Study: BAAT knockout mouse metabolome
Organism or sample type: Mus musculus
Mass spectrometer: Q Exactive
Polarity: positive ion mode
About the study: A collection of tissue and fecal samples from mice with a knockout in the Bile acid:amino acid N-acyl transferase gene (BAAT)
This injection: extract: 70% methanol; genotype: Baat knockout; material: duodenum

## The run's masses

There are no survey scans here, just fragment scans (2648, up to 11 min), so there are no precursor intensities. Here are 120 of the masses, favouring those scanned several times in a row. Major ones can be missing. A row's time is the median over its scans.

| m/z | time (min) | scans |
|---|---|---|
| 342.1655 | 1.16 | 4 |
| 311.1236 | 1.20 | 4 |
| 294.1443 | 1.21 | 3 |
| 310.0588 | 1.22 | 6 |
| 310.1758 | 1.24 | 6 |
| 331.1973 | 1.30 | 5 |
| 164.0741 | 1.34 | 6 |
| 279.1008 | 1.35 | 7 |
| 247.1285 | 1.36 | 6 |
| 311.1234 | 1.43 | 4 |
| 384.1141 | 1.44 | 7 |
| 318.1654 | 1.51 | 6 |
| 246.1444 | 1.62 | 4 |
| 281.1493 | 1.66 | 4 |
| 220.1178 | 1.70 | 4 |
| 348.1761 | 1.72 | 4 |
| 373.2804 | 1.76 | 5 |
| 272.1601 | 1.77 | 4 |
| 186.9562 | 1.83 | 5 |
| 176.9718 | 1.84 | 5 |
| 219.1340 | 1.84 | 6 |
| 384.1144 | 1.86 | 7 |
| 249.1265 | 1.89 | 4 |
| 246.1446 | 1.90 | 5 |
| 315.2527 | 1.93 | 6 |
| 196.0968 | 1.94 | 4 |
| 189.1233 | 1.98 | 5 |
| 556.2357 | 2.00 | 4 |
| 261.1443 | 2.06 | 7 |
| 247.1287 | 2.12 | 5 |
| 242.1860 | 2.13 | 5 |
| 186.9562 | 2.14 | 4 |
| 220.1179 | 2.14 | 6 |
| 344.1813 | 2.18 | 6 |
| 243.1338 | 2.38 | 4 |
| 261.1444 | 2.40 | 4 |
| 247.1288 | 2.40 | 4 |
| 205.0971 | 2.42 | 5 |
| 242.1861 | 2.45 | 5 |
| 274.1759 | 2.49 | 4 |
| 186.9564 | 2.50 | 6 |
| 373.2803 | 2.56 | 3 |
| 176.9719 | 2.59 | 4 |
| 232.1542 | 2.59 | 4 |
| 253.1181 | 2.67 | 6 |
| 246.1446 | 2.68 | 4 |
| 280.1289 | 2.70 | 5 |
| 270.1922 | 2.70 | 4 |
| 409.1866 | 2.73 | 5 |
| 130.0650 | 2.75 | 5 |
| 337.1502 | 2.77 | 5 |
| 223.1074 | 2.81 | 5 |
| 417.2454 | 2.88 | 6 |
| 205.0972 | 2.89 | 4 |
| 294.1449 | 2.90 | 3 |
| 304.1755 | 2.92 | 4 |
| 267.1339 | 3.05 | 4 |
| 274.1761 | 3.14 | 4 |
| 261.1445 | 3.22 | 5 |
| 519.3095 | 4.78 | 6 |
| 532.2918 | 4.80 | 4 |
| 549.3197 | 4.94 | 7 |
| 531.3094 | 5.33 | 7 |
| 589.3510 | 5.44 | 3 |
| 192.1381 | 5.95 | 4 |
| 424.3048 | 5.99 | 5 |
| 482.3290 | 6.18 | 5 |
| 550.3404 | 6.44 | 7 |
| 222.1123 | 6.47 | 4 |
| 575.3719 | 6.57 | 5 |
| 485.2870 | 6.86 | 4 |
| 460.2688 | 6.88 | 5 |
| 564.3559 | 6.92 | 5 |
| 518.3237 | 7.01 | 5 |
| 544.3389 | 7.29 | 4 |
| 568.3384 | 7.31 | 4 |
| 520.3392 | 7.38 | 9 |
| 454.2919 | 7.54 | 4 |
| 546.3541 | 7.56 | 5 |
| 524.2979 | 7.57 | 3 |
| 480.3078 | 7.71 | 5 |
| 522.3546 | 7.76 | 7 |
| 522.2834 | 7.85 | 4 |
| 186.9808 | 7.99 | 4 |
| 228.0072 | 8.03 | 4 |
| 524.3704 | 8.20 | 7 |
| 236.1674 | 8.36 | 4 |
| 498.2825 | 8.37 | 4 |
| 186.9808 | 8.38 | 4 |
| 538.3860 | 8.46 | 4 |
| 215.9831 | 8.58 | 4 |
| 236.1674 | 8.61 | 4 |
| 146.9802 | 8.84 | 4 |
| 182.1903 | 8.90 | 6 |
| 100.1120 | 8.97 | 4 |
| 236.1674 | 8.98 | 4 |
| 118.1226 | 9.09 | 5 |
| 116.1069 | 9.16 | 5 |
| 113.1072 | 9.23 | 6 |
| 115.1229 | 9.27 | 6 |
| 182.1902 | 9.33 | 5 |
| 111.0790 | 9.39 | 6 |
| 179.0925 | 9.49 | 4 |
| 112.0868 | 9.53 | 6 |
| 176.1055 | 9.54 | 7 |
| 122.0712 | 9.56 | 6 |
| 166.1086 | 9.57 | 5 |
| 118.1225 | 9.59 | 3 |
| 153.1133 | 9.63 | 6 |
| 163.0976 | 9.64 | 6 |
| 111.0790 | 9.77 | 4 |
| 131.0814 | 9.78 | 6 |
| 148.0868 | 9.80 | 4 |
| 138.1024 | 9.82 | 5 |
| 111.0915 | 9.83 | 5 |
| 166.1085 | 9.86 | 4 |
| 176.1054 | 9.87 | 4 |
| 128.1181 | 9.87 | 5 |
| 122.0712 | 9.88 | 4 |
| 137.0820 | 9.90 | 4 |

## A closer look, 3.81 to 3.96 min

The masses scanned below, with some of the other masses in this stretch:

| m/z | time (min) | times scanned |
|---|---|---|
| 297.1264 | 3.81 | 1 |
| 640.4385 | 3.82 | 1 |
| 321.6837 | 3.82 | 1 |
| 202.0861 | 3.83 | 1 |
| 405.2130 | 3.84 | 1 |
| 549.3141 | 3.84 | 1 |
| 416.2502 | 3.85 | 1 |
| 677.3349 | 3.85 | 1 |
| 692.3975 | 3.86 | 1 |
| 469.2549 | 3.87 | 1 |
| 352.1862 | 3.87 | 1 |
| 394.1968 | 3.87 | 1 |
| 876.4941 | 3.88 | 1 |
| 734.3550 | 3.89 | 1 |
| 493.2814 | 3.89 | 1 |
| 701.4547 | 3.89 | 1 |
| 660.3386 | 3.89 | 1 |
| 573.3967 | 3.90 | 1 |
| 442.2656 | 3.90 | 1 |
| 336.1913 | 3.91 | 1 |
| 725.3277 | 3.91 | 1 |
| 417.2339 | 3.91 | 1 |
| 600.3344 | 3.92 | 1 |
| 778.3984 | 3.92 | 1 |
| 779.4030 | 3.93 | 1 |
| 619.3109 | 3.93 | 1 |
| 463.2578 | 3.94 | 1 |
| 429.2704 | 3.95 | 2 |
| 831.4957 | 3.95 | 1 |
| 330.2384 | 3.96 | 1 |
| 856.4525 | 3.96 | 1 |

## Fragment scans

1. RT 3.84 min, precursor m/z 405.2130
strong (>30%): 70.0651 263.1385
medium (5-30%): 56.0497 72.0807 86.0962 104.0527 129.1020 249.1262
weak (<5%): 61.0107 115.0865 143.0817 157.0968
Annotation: Best ion formula, uncertain: C20H29N4O5+. Another ion of the same compound would help confirm this. Estimated probability 0.73.
Assigned peaks:
- 263.1385 C14H19N2O3+
- 249.1262 C18H17O+
- 129.1020 C6H13N2O+
- 115.0865 C5H11N2O+
- 86.0962 C5H12N+
- 72.0807 C4H10N+
- 70.0651 C4H8N+
- 56.0497 C3H6N+

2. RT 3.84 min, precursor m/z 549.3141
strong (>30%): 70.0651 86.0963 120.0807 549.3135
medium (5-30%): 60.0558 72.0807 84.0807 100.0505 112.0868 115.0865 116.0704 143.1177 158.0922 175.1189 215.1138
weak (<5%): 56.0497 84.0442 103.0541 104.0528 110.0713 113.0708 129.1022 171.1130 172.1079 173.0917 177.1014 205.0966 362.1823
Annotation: Fragments with one fitting formula: 158.0922 C6H12N3O2+, 143.1177 C7H15N2O+, 120.0807 C8H10N+, 116.0704 C5H10NO2+, 115.0865 C5H11N2O+, 112.0868 C5H10N3+, 100.0505 C3H6N3O+, 86.0963 C5H12N+, 84.0807 C5H10N+, 72.0807 C4H10N+, 70.0651 C4H8N+. Tentative formulas, best first: C24H45N4O10+ 0.29.

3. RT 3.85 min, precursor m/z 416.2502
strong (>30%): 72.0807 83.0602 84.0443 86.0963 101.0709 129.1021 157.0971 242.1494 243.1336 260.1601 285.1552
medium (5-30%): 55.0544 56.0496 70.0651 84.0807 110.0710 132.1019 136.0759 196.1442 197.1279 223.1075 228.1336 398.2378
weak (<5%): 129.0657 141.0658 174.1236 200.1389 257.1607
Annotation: C18H34N5O6+; most likely C18H33N5O6 as [M+H]+. No structure assigned. Estimated probability 1.00.
Assigned peaks:
- 285.1552 C12H21N4O4+
- 260.1601 C11H22N3O4+
- 243.1336 C11H19N2O4+
- 242.1494 C11H20N3O3+
- 228.1336 C10H18N3O3+
- 223.1075 C11H15N2O3+
- 197.1279 C10H17N2O2+
- 196.1442 C10H18N3O+
- 157.0971 C7H13N2O2+
- 136.0759 C8H10NO+
- 132.1019 C6H14NO2+
- 129.1021 C6H13N2O+
- 129.0657 C5H9N2O2+
- 110.0710 C5H8N3+
- 101.0709 C4H9N2O+
- 86.0963 C5H12N+
- 84.0807 C5H10N+
- 84.0443 C4H6NO+
- 83.0602 C4H7N2+
- 72.0807 C4H10N+
- 70.0651 C4H8N+
- 56.0496 C3H6N+
- 55.0544 C4H7+
Candidates for C18H33N5O6 [M+H]+, with the chance of each:
- CC(C)CC(NC(=O)C(CCC(N)=O)NC(=O)C(NC(=O)CN)C(C)C)C(=O)O (in silico): 15%
- other: 85%

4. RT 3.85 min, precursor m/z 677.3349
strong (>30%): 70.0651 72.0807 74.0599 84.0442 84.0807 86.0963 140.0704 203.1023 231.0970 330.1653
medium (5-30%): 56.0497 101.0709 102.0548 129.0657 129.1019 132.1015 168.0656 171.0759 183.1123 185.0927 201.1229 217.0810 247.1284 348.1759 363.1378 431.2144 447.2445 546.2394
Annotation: C28H49N6O13+; most likely C28H48N6O13 as [M+H]+. No structure assigned. This scan alone may not settle the call. Estimated probability 0.90.
Assigned peaks:
- 546.2394 C22H36N5O11+
- 348.1759 C14H26N3O7+
- 330.1653 C14H24N3O6+
- 247.1284 C10H19N2O5+
- 231.0970 C9H15N2O5+
- 217.0810 C8H13N2O5+
- 203.1023 C8H15N2O4+
- 201.1229 C9H17N2O3+
- 185.0927 C8H13N2O3+
- 183.1123 C9H15N2O2+
- 171.0759 C7H11N2O3+
- 168.0656 C8H10NO3+
- 140.0704 C7H10NO2+
- 132.1015 C6H14NO2+
- 129.1019 C6H13N2O+
- 129.0657 C5H9N2O2+
- 102.0548 C4H8NO2+
- 101.0709 C4H9N2O+
- 86.0963 C5H12N+
- 84.0807 C5H10N+
- 84.0442 C4H6NO+
- 74.0599 C3H8NO+
- 72.0807 C4H10N+
- 70.0651 C4H8N+
- 56.0497 C3H6N+
Candidates for C28H48N6O13 [M+H]+, with the chance of each:
- CC(C)CC(NC(=O)C(CC(=O)O)NC(=O)C(NC(=O)C(NC(=O)C(CCC(=O)O)NC(=O)C(N)C(C)O)C(C)C)C(C)O)C(=O)O (in silico): 11%
- other: 89%

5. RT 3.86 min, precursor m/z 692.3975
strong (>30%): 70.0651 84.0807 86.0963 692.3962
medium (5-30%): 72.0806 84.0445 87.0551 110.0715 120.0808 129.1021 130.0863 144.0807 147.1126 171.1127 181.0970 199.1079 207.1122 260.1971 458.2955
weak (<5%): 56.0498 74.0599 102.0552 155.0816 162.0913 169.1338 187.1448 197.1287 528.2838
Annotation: C33H54N7O9+; most likely C33H53N7O9 as [M+H]+. No structure assigned. Estimated probability 0.94. Likely class: Polypeptides.
Assigned peaks:
- 692.3962 C33H54N7O9+ precursor
- 458.2955 C21H40N5O6+
- 260.1971 C12H26N3O3+
- 207.1122 C11H15N2O2+
- 199.1079 C9H15N2O3+
- 187.1448 C9H19N2O2+
- 181.0970 C9H13N2O2+
- 171.1127 C8H15N2O2+
- 162.0913 C10H12NO+
- 147.1126 C6H15N2O2+
- 144.0807 C10H10N+
- 130.0863 C6H12NO2+
- 129.1021 C6H13N2O+
- 120.0808 C8H10N+
- 110.0715 C5H8N3+
- 102.0552 C4H8NO2+
- 87.0551 C3H7N2O+
- 86.0963 C5H12N+
- 84.0807 C5H10N+
- 84.0445 C4H6NO+
- 72.0806 C4H10N+
- 70.0651 C4H8N+
Candidates for C33H53N7O9 [M+H]+, with the chance of each:
- CC(C)CC(NC(=O)C(NC(=O)C1CCCN1C(=O)C(Cc1ccccc1)NC(=O)C(N)CO)C(C)O)C(=O)NC(CCCCN)C(=O)O (in silico): 11%
- other: 89%

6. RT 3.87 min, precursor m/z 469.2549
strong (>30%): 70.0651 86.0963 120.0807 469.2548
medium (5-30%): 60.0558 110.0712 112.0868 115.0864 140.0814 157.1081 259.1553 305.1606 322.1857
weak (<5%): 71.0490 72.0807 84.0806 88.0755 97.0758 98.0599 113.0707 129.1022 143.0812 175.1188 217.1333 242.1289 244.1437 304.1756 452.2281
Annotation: [M+H]+ of C24H32N6O4; a weak lead is Arg-Phe-Phe, NC(N)=NCCCC(N)C(=O)NC(Cc1ccccc1)C(=O)NC(Cc1ccccc1)C(=O)O or something close to it. Estimated probability 0.69. Likely class: Polypeptides.
Assigned peaks:
- 469.2548 C24H33N6O4+ precursor
- 305.1606 C15H21N4O3+
- 259.1553 C14H19N4O+
- 217.1333 C13H17N2O+
- 175.1188 C6H15N4O2+
- 157.1081 C6H13N4O+
- 140.0814 C6H10N3O+
- 120.0807 C8H10N+
- 115.0864 C5H11N2O+
- 112.0868 C5H10N3+
- 110.0712 C5H8N3+
- 86.0963 C5H12N+
- 71.0490 C4H7O+
- 70.0651 C4H8N+

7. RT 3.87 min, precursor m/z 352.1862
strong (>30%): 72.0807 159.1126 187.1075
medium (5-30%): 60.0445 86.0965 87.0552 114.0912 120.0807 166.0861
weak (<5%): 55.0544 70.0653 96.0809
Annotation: [M+H]+ of C17H25N3O5; a weak lead is Val-Ser-Phe, CC(C)C(N)C(=O)NC(CO)C(=O)NC(Cc1ccccc1)C(=O)O or something close to it. Estimated probability 0.66. Likely class: Polypeptides.
Assigned peaks:
- 187.1075 C8H15N2O3+
- 166.0861 C9H12NO2+
- 159.1126 C7H15N2O2+
- 120.0807 C8H10N+
- 114.0912 C6H12NO+
- 87.0552 C3H7N2O+
- 86.0965 C5H12N+
- 72.0807 C4H10N+
- 60.0445 C2H6NO+
- 55.0544 C4H7+

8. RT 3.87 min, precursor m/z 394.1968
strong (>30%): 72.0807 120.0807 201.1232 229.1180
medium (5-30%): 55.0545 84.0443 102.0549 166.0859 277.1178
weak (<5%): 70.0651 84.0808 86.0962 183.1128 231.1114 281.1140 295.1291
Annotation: [M+H]+ of C19H27N3O6; probably Val-Glu-Phe, CC(C)C(N)C(=O)NC(CCC(=O)O)C(=O)NC(Cc1ccccc1)C(=O)O or a near isomer. Estimated probability 0.71. Likely class: Carboxylic acids and derivatives.
Assigned peaks:
- 277.1178 C14H17N2O4+
- 229.1180 C10H17N2O4+
- 201.1232 C9H17N2O3+
- 166.0859 C9H12NO2+
- 120.0807 C8H10N+
- 102.0549 C4H8NO2+
- 84.0443 C4H6NO+
- 72.0807 C4H10N+
- 55.0545 C4H7+

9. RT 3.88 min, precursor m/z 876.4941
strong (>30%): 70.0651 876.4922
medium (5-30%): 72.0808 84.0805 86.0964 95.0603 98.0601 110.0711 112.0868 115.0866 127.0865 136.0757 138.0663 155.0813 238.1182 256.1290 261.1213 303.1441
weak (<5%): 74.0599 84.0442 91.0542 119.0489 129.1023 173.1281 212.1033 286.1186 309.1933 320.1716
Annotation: Fragments with one fitting formula: 155.0813 C7H11N2O2+, 138.0663 C6H8N3O+, 136.0757 C8H10NO+, 127.0865 C6H11N2O+, 115.0866 C5H11N2O+, 112.0868 C5H10N3+, 110.0711 C5H8N3+, 98.0601 C5H8NO+, 95.0603 C5H7N2+, 86.0964 C5H12N+, 84.0805 C5H10N+, 72.0808 C4H10N+, 70.0651 C4H8N+.

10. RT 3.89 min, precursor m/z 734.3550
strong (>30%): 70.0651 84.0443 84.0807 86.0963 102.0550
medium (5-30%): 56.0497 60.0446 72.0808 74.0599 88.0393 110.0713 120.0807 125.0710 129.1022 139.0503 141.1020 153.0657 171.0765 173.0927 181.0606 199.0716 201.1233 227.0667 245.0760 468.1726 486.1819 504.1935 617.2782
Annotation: C30H52N7O14+; most likely C30H51N7O14 as [M+H]+. No structure assigned. Estimated probability 0.78. Likely class: Polypeptides.
Assigned peaks:
- 504.1935 C19H30N5O11+
- 468.1726 C19H26N5O9+
- 245.0760 C9H13N2O6+
- 201.1233 C9H17N2O3+
- 181.0606 C8H9N2O3+
- 173.0927 C7H13N2O3+
- 171.0765 C7H11N2O3+
- 153.0657 C7H9N2O2+
- 141.1020 C7H13N2O+
- 139.0503 C6H7N2O2+
- 129.1022 C6H13N2O+
- 125.0710 C6H9N2O+
- 120.0807 C8H10N+
- 110.0713 C5H8N3+
- 102.0550 C4H8NO2+
- 88.0393 C3H6NO2+
- 86.0963 C5H12N+
- 84.0807 C5H10N+
- 84.0443 C4H6NO+
- 74.0599 C3H8NO+
- 72.0808 C4H10N+
- 70.0651 C4H8N+
- 60.0446 C2H6NO+
- 56.0497 C3H6N+

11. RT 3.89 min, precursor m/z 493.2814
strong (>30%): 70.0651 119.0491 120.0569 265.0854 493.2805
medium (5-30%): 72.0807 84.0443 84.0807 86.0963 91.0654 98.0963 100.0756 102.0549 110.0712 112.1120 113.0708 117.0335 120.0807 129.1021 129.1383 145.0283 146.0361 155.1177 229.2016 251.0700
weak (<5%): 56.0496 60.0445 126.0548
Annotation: C28H37N4O4+; most likely C28H36N4O4 as [M+H]+. No structure assigned. Estimated probability 0.75.
Assigned peaks:
- 493.2805 C28H37N4O4+ precursor
- 265.0854 C17H13O3+
- 251.0700 C16H11O3+
- 229.2016 C11H25N4O+
- 155.1177 C8H15N2O+
- 146.0361 C9H6O2+•
- 145.0283 C9H5O2+
- 129.1383 C7H17N2+
- 129.1021 C6H13N2O+
- 126.0548 C6H8NO2+
- 120.0807 C8H10N+
- 120.0569 C8H8O+•
- 119.0491 C8H7O+
- 117.0335 C8H5O+
- 113.0708 C5H9N2O+
- 112.1120 C7H14N+
- 110.0712 C5H8N3+
- 102.0549 C4H8NO2+
- 100.0756 C5H10NO+
- 98.0963 C6H12N+
- 86.0963 C5H12N+
- 84.0807 C5H10N+
- 84.0443 C4H6NO+
- 72.0807 C4H10N+
- 70.0651 C4H8N+
- 60.0445 C2H6NO+
- 56.0496 C3H6N+
Candidates for C28H36N4O4 [M+H]+, with the chance of each:
- O=C1C2c3cc(ccc3OC2c2ccc(O)cc2)C2CC(O)=NCCCN1CCCCNCCCN2: 24%
- O=C1CC2NCCCNCCCCN(CCCN1)C(=O)C=Cc1ccc(O)c(c1)Oc1ccc2cc1: 20%
- O=C1CC2NCCCNCCCCN(CCCN1)C(=O)C1c3c(cccc32)OC1c1ccc(O)cc1: 6%
- O=C1CC2NCCCCNCCCN(CCCN1)C(=O)C1c3cc2ccc3OC1c1ccc(O)cc1: 3%
- other: 47%

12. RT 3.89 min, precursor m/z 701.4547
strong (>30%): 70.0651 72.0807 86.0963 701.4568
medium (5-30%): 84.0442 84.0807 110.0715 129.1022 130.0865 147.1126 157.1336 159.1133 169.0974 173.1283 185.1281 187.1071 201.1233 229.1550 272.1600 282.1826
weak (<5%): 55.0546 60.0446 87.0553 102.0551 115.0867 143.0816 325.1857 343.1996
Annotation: Fragments with one fitting formula: 173.1283 C8H17N2O2+, 169.0974 C8H13N2O2+, 157.1336 C8H17N2O+, 147.1126 C6H15N2O2+, 130.0865 C6H12NO2+, 129.1022 C6H13N2O+, 110.0715 C5H8N3+, 86.0963 C5H12N+, 84.0807 C5H10N+, 84.0442 C4H6NO+, 72.0807 C4H10N+, 70.0651 C4H8N+.

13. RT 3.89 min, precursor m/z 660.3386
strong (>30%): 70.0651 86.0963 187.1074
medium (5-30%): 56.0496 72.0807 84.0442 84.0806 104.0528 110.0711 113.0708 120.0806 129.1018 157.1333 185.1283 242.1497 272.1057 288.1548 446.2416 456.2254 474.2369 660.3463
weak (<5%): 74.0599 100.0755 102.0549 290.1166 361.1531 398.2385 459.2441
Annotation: Fragments with one fitting formula: 157.1333 C8H17N2O+, 129.1018 C6H13N2O+, 120.0806 C8H10N+, 113.0708 C5H9N2O+, 110.0711 C5H8N3+, 86.0963 C5H12N+, 84.0806 C5H10N+, 84.0442 C4H6NO+, 72.0807 C4H10N+, 70.0651 C4H8N+, 56.0496 C3H6N+. Tentative formulas, best first: C36H46N5O7+ 0.27.

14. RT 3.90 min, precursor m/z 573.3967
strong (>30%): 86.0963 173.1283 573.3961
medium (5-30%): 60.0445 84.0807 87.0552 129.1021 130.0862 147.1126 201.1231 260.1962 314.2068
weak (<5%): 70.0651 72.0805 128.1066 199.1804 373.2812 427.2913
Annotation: C27H53N6O7+; most likely C27H52N6O7 as [M+H]+. No structure assigned. Estimated probability 0.96. Likely class: Carboxylic acids and derivatives.
Assigned peaks:
- 573.3961 C27H53N6O7+ precursor
- 373.2812 C18H37N4O4+
- 314.2068 C15H28N3O4+
- 260.1962 C12H26N3O3+
- 201.1231 C9H17N2O3+
- 199.1804 C11H23N2O+
- 173.1283 C8H17N2O2+
- 147.1126 C6H15N2O2+
- 130.0862 C6H12NO2+
- 129.1021 C6H13N2O+
- 87.0552 C3H7N2O+
- 86.0963 C5H12N+
- 84.0807 C5H10N+
- 70.0651 C4H8N+
- 60.0445 C2H6NO+

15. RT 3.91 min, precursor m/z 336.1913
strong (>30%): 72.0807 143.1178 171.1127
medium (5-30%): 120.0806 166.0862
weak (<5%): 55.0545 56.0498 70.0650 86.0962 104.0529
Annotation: C17H26N3O4+; most likely C17H25N3O4 as [M+H]+. No structure assigned. Estimated probability 0.98. Likely class: Polypeptides.
Assigned peaks:
- 171.1127 C8H15N2O2+
- 166.0862 C9H12NO2+
- 143.1178 C7H15N2O+
- 120.0806 C8H10N+
- 72.0807 C4H10N+
- 55.0545 C4H7+
Candidates for C17H25N3O4 [M+H]+, with the chance of each:
- Ala-Val-Phe, CC(N)C(=O)NC(C(=O)NC(Cc1ccccc1)C(=O)O)C(C)C: 24%
- Val-Ala-Phe, CC(NC(=O)C(N)C(C)C)C(=O)NC(Cc1ccccc1)C(=O)O: 22%
- other: 54%

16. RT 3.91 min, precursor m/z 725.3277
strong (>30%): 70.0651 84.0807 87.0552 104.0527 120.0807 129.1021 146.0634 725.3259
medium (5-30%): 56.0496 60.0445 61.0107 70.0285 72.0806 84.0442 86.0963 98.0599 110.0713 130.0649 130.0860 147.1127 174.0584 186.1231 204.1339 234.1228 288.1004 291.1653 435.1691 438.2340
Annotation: C31H49N8O10S+; most likely C31H48N8O10S as [M+H]+. No structure assigned. Estimated probability 0.96. Likely class: Polypeptides.
Assigned peaks:
- 725.3259 C31H49N8O10S+ precursor
- 291.1653 C11H23N4O5+
- 288.1004 C11H18N3O4S+
- 234.1228 C12H16N3O2+
- 204.1339 C8H18N3O3+
- 186.1231 C8H16N3O2+
- 174.0584 C7H12NO2S+
- 147.1127 C6H15N2O2+
- 146.0634 C6H12NOS+
- 130.0860 C6H12NO2+
- 130.0649 C9H8N+
- 129.1021 C6H13N2O+
- 120.0807 C8H10N+
- 110.0713 C5H8N3+
- 104.0527 C4H10NS+
- 98.0599 C5H8NO+
- 87.0552 C3H7N2O+
- 86.0963 C5H12N+
- 84.0807 C5H10N+
- 84.0442 C4H6NO+
- 72.0806 C4H10N+
- 70.0651 C4H8N+
- 70.0285 C3H4NO+
- 61.0107 C2H5S+
- 60.0445 C2H6NO+
- 56.0496 C3H6N+
Candidates for C31H48N8O10S [M+H]+, with the chance of each:
- CSCCC(NC(C)=O)C(=O)NC(CC(N)=O)C(=O)NC(Cc1ccccc1)C(=O)NC(CO)C(=O)NCC(=O)NC(CCCCN)C(=O)O (in silico): 20%
- other: 80%

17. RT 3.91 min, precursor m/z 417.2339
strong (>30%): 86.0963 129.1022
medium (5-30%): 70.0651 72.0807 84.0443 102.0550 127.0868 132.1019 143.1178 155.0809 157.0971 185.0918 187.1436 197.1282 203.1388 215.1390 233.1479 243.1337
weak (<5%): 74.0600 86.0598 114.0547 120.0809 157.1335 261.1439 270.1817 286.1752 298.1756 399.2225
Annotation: C18H33N4O7+; most likely C18H32N4O7 as [M+H]+. No structure assigned. Estimated probability 0.94.
Assigned peaks:
- 270.1817 C13H24N3O3+
- 243.1337 C11H19N2O4+
- 215.1390 C10H19N2O3+
- 203.1388 C9H19N2O3+
- 197.1282 C10H17N2O2+
- 187.1436 C9H19N2O2+
- 185.0918 C8H13N2O3+
- 157.1335 C8H17N2O+
- 157.0971 C7H13N2O2+
- 155.0809 C7H11N2O2+
- 143.1178 C7H15N2O+
- 132.1019 C6H14NO2+
- 129.1022 C6H13N2O+
- 127.0868 C6H11N2O+
- 102.0550 C4H8NO2+
- 86.0963 C5H12N+
- 84.0443 C4H6NO+
- 72.0807 C4H10N+
- 70.0651 C4H8N+

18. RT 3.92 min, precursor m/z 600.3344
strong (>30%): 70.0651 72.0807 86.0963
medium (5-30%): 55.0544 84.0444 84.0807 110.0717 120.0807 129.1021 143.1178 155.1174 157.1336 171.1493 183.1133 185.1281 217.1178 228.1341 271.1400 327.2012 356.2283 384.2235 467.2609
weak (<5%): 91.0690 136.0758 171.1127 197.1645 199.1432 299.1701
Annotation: Best ion formula, uncertain: C26H46N7O9+. Another ion of the same compound would help confirm this. Estimated probability 0.77.
Assigned peaks:
- 467.2609 C21H35N6O6+
- 271.1400 C11H19N4O4+
- 228.1341 C10H18N3O3+
- 217.1178 C9H17N2O4+
- 199.1432 C10H19N2O2+
- 185.1281 C9H17N2O2+
- 183.1133 C9H15N2O2+
- 171.1493 C9H19N2O+
- 157.1336 C8H17N2O+
- 155.1174 C8H15N2O+
- 143.1178 C7H15N2O+
- 136.0758 C8H10NO+
- 129.1021 C6H13N2O+
- 120.0807 C8H10N+
- 110.0717 C5H8N3+
- 86.0963 C5H12N+
- 84.0807 C5H10N+
- 84.0444 C4H6NO+
- 72.0807 C4H10N+
- 70.0651 C4H8N+
- 55.0544 C4H7+

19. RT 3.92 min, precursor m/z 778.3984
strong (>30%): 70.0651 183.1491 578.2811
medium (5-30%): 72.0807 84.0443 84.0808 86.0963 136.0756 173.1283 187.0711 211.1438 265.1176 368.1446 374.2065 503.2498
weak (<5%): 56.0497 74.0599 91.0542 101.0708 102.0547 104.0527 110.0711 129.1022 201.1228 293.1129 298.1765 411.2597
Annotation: Best ion formula, uncertain: C36H56N7O12+. Estimated probability 0.66.
Assigned peaks:
- 578.2811 C27H40N5O9+
- 374.2065 C20H28N3O4+
- 368.1446 C16H22N3O7+
- 293.1129 C14H17N2O5+
- 265.1176 C13H17N2O4+
- 211.1438 C11H19N2O2+
- 187.0711 C7H11N2O4+
- 183.1491 C10H19N2O+
- 173.1283 C8H17N2O2+
- 136.0756 C8H10NO+
- 129.1022 C6H13N2O+
- 86.0963 C5H12N+
- 84.0808 C5H10N+
- 84.0443 C4H6NO+
- 72.0807 C4H10N+
- 70.0651 C4H8N+

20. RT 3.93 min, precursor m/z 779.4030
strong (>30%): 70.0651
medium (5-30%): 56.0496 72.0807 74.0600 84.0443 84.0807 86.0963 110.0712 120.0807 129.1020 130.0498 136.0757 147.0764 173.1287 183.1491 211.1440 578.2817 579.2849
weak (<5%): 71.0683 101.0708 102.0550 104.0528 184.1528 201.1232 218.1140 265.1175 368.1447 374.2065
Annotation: Fragments with one fitting formula: 173.1287 C8H17N2O2+, 147.0764 C5H11N2O3+, 136.0757 C8H10NO+, 130.0498 C5H8NO3+, 129.1020 C6H13N2O+, 120.0807 C8H10N+, 110.0712 C5H8N3+, 86.0963 C5H12N+, 84.0807 C5H10N+, 84.0443 C4H6NO+, 74.0600 C3H8NO+, 72.0807 C4H10N+, 70.0651 C4H8N+, 56.0496 C3H6N+.

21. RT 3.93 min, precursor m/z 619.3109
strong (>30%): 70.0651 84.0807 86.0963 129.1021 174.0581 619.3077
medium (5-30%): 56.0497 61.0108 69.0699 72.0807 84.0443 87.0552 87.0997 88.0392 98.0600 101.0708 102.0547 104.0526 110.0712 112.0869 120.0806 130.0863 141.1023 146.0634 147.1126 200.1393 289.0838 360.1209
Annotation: C26H47N6O9S+; most likely C26H46N6O9S as [M+H]+. No structure assigned. Estimated probability 0.95. Likely class: Polypeptides.
Assigned peaks:
- 619.3077 C26H47N6O9S+ precursor
- 200.1393 C9H18N3O2+
- 174.0581 C7H12NO2S+
- 147.1126 C6H15N2O2+
- 146.0634 C6H12NOS+
- 141.1023 C7H13N2O+
- 130.0863 C6H12NO2+
- 129.1021 C6H13N2O+
- 120.0806 C8H10N+
- 112.0869 C5H10N3+
- 110.0712 C5H8N3+
- 104.0526 C4H10NS+
- 102.0547 C4H8NO2+
- 101.0708 C4H9N2O+
- 98.0600 C5H8NO+
- 88.0392 C3H6NO2+
- 87.0552 C3H7N2O+
- 86.0963 C5H12N+
- 84.0807 C5H10N+
- 84.0443 C4H6NO+
- 72.0807 C4H10N+
- 70.0651 C4H8N+
- 69.0699 C5H9+
- 61.0108 C2H5S+
- 56.0497 C3H6N+
Candidates for C26H46N6O9S [M+H]+, with the chance of each:
- CCC(C)C(NC(=O)C(C)NC(=O)C(CC(=O)O)NC(=O)C(CCSC)NC(C)=O)C(=O)NC(CCCCN)C(=O)O (in silico): 15%
- other: 85%

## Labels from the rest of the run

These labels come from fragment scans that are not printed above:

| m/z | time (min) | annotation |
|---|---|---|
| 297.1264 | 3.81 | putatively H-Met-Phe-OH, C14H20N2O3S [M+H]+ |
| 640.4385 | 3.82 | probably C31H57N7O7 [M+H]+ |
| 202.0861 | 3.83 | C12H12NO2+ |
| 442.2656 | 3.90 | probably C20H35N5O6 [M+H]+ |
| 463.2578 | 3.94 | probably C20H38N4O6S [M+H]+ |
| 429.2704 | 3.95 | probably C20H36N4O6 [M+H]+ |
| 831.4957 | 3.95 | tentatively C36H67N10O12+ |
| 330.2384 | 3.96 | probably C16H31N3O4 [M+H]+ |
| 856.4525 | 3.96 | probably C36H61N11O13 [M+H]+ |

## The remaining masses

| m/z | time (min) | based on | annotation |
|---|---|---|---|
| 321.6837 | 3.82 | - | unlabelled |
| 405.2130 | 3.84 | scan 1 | tentatively C20H29N4O5+ |
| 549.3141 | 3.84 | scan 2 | unlabelled |
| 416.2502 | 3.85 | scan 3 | probably C18H33N5O6 [M+H]+ |
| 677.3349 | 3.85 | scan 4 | probably C28H48N6O13 [M+H]+ |
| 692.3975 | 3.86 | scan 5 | probably C33H53N7O9 [M+H]+ |
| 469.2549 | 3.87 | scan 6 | tentatively Arg-Phe-Phe or an isomer, C24H32N6O4 [M+H]+ |
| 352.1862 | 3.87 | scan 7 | tentatively Val-Ser-Phe or an isomer, C17H25N3O5 [M+H]+ |
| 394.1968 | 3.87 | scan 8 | likely Val-Glu-Phe or an isomer, C19H27N3O6 [M+H]+ |
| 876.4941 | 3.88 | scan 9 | unlabelled |
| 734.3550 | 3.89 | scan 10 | probably C30H51N7O14 [M+H]+ |
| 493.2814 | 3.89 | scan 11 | probably C28H36N4O4 [M+H]+ |
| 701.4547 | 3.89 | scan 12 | unlabelled |
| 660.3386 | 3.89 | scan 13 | unlabelled |
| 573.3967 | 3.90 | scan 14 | probably C27H52N6O7 [M+H]+ |
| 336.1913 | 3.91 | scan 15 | probably C17H25N3O4 [M+H]+ |
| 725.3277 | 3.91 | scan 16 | probably C31H48N8O10S [M+H]+ |
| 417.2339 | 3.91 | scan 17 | probably C18H32N4O7 [M+H]+ |
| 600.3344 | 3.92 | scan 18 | tentatively C26H46N7O9+ |
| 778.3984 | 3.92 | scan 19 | tentatively C36H56N7O12+ |
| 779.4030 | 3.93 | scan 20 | unlabelled |
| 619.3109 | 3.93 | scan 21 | probably C26H46N6O9S [M+H]+ |